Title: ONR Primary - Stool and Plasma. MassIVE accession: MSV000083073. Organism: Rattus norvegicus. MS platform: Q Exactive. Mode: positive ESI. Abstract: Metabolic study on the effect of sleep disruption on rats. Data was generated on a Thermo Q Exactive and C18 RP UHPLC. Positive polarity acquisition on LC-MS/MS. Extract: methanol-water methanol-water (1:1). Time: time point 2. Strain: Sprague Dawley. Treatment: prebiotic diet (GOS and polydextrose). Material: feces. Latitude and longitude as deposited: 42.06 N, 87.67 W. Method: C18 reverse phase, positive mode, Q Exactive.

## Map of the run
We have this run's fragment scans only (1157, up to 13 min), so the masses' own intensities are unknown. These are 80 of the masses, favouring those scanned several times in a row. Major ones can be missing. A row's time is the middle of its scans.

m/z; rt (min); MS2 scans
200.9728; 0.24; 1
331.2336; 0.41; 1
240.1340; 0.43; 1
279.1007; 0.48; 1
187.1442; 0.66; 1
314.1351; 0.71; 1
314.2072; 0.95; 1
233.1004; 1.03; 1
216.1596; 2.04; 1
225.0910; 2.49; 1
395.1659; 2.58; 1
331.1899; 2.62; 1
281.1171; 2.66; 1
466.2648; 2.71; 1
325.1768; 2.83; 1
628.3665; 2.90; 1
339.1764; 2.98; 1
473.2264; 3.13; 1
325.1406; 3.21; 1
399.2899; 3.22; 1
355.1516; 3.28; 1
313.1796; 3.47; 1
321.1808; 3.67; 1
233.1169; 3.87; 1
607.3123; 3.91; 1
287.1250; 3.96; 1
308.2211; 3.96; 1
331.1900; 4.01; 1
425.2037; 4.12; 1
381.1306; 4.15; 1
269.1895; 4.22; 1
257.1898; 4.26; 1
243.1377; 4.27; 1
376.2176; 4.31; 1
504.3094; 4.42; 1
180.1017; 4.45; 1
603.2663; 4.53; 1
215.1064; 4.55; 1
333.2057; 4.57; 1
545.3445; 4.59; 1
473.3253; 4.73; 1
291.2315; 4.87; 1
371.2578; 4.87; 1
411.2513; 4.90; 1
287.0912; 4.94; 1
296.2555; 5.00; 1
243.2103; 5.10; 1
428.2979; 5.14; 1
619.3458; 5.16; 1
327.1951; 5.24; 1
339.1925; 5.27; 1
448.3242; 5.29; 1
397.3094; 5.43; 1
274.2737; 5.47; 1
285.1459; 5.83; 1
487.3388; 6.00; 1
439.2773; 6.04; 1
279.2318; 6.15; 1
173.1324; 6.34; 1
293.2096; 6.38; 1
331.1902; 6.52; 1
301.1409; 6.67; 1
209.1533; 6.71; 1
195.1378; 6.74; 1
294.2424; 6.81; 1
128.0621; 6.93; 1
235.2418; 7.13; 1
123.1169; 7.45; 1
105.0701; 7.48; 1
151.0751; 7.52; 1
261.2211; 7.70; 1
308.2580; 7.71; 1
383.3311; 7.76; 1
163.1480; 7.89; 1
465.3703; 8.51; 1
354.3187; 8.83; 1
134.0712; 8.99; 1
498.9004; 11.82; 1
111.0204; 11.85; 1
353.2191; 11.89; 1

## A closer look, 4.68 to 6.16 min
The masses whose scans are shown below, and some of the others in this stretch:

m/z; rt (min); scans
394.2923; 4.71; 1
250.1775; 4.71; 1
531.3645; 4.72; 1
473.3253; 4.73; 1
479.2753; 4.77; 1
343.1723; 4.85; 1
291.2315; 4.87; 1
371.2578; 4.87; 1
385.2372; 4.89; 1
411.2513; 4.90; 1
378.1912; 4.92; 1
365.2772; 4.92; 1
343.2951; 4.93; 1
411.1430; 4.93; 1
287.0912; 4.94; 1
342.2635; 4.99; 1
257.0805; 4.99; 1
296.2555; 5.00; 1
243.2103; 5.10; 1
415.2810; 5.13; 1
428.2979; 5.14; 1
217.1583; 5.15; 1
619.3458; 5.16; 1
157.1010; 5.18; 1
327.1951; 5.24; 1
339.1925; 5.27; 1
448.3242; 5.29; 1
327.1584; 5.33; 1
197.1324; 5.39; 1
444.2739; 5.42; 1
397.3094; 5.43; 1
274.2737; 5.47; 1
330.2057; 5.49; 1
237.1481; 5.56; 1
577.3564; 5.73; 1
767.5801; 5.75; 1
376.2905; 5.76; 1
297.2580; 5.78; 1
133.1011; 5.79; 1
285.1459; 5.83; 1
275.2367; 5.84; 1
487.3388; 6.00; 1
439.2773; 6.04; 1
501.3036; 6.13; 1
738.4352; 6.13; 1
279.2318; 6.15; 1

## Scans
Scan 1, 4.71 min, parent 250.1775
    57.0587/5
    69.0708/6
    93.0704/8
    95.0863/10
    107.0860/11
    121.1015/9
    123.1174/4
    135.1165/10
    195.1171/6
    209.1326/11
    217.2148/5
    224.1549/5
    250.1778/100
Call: Ion formula C13H25NNaO2+; adduct and structure open. This ion alone may not settle the call. (p = 0.98)

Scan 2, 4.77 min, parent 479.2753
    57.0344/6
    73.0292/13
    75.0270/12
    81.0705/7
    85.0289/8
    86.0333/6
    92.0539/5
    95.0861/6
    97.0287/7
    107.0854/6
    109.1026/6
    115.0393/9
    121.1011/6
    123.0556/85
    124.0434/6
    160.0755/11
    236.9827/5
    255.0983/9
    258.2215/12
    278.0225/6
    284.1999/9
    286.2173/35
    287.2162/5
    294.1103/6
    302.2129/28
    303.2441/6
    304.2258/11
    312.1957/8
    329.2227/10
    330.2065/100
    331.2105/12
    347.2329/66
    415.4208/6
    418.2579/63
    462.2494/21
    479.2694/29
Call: Ion formula C25H39N2O7+; adduct and structure open. (p = 0.92)

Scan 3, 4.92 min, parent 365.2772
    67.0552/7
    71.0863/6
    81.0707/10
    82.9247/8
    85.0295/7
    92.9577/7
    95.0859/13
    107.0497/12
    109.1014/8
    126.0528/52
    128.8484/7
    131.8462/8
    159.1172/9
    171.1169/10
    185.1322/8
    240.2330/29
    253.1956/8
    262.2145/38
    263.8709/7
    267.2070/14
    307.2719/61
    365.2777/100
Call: Likely Lauramidopropyl betaine, CCCCCCCCCCCC(=O)NCCC[N+](C)(C)CC(=O)[O-] or a close isomer (C19H38N2O3, [M+Na]+). (p = 0.87) Likely class: Carboxylic acids and derivatives.

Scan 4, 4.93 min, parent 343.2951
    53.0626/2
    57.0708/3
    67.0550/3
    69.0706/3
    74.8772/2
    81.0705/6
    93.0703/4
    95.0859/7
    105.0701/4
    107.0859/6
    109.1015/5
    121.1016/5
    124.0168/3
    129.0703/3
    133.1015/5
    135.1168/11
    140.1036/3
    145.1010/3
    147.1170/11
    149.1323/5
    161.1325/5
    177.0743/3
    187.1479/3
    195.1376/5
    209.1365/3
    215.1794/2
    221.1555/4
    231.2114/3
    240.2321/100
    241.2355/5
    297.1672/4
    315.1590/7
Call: Elutes with scan 3, and together they fit one molecule, C19H38N2O3, as [M+Na]+ there and [M+H]+ here. The ion is then C19H39N2O3+.

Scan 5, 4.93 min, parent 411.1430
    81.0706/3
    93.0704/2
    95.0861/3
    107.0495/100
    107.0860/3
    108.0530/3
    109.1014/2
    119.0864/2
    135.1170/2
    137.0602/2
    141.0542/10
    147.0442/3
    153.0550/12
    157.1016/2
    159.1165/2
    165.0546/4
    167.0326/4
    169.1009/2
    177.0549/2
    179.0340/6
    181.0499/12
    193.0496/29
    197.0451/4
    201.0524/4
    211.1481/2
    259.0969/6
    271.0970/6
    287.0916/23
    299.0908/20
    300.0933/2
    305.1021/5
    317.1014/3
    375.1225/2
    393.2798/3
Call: C23H23O7+; most likely C23H22O7 as [M+H]+. No structure assigned. (p = 0.97). Likely class: Diarylheptanoids.
Candidates for C23H22O7 [M+H]+, with the chance of each:
COc1cc(O)c(Cc2ccccc2O)c(O)c1C(=O)C(O)Cc1ccc(O)cc1 (in silico), p=0.15
something else, p=0.85

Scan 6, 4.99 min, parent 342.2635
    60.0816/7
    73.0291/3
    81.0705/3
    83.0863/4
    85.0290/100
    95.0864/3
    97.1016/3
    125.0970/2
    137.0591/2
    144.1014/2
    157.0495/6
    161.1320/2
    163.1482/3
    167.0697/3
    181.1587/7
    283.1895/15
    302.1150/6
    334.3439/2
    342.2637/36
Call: Fragments are those of a acylcarnitine. Mass fits CAR 12:1, C19H35NO4, as [M+H]+.

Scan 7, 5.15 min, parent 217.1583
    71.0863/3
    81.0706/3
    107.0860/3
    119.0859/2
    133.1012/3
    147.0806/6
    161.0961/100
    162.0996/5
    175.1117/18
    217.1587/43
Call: Ion formula C15H21O+; adduct and structure open. (p = 1.00)

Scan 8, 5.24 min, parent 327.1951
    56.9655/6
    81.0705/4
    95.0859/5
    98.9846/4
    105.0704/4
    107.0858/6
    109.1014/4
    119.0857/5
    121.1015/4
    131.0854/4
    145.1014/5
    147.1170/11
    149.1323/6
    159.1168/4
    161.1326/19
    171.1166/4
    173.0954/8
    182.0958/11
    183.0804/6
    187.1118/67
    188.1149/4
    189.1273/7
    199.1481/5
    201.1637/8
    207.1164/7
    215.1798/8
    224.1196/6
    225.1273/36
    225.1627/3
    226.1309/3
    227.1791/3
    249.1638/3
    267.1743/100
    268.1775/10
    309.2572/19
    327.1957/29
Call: Ion formula C21H27O3+; adduct and structure open. (p = 1.00).
Candidates, with the chance of each:
COC(=O)C1(C)CCCC2(C)C1=CC(=O)c1cc(C(C)C)ccc12 as [M+H]+, p=0.19
COC(=O)C1(C)CCCC2(C)c3ccc(C(C)C)cc3C(=O)C(O)C12 as [M+H-H2O]+, p=0.13
something else, p=0.68

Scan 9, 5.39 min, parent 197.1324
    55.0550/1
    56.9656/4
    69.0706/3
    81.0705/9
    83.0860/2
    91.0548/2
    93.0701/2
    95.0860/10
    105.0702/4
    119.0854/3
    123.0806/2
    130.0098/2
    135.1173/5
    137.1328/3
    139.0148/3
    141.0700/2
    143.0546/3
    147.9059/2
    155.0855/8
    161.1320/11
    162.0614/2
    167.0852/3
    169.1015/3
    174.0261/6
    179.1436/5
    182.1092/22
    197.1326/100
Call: Ion formula C15H17+; adduct and structure open. (p = 0.99)

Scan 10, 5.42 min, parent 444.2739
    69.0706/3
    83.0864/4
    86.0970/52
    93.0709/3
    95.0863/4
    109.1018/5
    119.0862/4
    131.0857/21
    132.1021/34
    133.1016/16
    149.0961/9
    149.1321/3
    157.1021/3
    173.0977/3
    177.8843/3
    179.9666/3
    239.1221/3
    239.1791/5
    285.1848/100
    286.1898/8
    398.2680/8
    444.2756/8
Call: C26H38NO5+; most likely C26H37NO5 as [M+H]+. No structure assigned. (p = 0.86). Likely class: Prenol lipids.
Candidates for C26H37NO5 [M+H]+, with the chance of each:
CCC(C)C(NC(=O)C(C)c1ccc2c(c1)CCC1C(C)(C(=O)O)CCCC21C)C(=O)O (in silico), p=0.10
something else, p=0.90

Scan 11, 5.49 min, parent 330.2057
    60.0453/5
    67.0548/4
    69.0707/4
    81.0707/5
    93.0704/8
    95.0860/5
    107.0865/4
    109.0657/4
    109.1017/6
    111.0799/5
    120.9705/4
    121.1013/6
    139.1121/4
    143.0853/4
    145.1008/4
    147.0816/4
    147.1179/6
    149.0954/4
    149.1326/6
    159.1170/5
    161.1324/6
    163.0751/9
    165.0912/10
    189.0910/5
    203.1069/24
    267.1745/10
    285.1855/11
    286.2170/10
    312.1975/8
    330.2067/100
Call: Ion formula C20H28NO3+; adduct and structure open. (p = 0.99).
Candidates for C20H27NO3 [M+H]+, with the chance of each:
C=C1CCC2C(C)(NC=O)CCCC2(C)C1C=CC1=CCOC1=O, p=0.07
CC1=C2C=C3CCC4C(C)(C)C(=NO)CCC4(C)C3CC2OC1=O, p=0.05
CC1(C(N)=O)CCCC2(C)C1CCC1(C=O)c3occc3CCC12 (in silico), p=0.05
CC1(C(N)=O)CCCC2(C)C1CCC1(C)c3cocc3C(=O)CC12 (in silico), p=0.03
something else, p=0.80

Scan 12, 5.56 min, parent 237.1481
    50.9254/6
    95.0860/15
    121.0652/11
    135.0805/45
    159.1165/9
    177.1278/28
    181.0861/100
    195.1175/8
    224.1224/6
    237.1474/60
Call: Losses from the precursor: C4H8 to 181.0861, C2H4O2 to 177.1278. Small ions: 135.0805 C9H11O+, 121.0652 C8H9O+, 95.0860 C7H11+. Formula candidates: C14H21O3+ 0.83.

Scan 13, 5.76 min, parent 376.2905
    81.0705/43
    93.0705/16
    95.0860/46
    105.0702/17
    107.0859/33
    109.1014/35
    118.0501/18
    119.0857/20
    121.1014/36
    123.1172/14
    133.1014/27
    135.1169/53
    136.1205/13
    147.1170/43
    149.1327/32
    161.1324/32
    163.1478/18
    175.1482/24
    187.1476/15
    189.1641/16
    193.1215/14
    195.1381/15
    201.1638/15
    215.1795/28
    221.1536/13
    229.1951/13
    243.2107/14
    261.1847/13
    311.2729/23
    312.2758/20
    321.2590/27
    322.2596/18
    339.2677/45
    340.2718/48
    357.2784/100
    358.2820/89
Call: Losses from the precursor: H2O to 358.2820, 3 H2O to 322.2596, CH2O2 + H2O to 312.2758. Small ions: 147.1170 C11H15+, 135.1169 C10H15+, 121.1014 C9H13+, 109.1014 C8H13+, 95.0860 C7H11+.

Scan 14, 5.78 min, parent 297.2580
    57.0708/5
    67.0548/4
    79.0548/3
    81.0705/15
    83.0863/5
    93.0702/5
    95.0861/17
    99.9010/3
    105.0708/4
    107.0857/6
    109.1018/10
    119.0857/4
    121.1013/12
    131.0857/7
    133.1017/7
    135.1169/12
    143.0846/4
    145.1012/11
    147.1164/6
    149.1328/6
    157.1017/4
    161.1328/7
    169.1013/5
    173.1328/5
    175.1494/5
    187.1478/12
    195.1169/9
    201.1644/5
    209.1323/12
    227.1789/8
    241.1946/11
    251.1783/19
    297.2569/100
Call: Ion formula C22H33+; adduct and structure open. (p = 0.94)

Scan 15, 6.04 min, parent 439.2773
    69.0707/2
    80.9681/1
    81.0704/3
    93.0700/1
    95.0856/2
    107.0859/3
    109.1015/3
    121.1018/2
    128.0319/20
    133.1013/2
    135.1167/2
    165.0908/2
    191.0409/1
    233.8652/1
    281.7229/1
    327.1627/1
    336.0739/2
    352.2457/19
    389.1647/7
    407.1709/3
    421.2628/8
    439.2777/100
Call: C21H40N2NaO6+; most likely C21H40N2O6 as [M+Na]+. No structure assigned. (p = 0.93). Likely class: Carboxylic acids and derivatives.
Candidates for C21H40N2O6 [M+Na]+, with the chance of each:
CCCCCCCCCCCCCC(O)CC(=O)NCC(=O)NC(CO)C(=O)O (in silico), p=0.09
CC(C)CCCCCCCCCCC(O)CC(=O)NCC(=O)NC(CO)C(=O)O (in silico), p=0.07
something else, p=0.84

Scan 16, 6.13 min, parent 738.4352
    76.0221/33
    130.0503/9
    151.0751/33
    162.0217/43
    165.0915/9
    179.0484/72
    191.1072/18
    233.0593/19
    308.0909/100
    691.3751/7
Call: Small ions: 165.0915 C10H13O2+, 130.0503 C5H8NO3+.

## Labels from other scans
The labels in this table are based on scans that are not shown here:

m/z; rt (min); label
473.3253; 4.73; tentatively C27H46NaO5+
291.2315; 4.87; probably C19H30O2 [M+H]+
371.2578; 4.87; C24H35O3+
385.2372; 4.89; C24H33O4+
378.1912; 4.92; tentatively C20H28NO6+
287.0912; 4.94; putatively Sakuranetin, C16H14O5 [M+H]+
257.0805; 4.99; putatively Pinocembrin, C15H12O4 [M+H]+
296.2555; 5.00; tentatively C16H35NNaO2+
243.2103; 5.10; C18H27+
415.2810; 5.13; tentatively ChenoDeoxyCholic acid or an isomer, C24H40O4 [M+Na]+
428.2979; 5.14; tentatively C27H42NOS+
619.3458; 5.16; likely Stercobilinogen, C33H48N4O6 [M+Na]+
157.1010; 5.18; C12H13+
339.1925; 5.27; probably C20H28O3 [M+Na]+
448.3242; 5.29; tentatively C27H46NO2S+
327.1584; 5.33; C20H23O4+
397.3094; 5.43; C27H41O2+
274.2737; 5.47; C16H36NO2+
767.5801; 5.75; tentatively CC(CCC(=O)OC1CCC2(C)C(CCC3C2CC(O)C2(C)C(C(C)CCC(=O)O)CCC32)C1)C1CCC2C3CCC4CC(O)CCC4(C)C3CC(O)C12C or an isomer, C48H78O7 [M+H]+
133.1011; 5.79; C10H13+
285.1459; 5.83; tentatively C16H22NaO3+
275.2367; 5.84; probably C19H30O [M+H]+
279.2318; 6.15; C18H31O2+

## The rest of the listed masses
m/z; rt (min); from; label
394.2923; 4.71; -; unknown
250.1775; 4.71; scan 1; probably C13H25NNaO2+
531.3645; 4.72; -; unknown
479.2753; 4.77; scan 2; C25H39N2O7+
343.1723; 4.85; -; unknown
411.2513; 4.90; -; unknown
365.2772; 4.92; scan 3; likely Lauramidopropyl betaine or an isomer, C19H38N2O3 [M+Na]+, usually a lab contaminant
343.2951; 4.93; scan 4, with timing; probably [M+H]+ of the molecule that gives 365.2772 (likely Lauramidopropyl betaine or an isomer), usually a lab contaminant
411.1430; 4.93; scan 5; probably C23H22O7 [M+H]+
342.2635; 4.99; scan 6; CAR 12:1, C19H35NO4 [M+H]+
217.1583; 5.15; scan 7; C15H21O+
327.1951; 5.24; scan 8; C21H27O3+
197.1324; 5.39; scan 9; C15H17+
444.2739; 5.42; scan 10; probably C26H37NO5 [M+H]+
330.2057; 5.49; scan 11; C20H28NO3+
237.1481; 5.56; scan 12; unknown
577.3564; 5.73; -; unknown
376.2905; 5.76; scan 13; unknown
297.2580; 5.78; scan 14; C22H33+
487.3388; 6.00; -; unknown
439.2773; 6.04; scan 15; probably C21H40N2O6 [M+Na]+
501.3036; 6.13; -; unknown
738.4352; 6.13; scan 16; unknown

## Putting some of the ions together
- At 4.92 min, 2 masses probably come from one molecule, likely Lauramidopropyl betaine or an isomer (C19H38N2O3), usually a lab contaminant: 365.2772 [M+Na]+ and 343.2951 [M+H]+.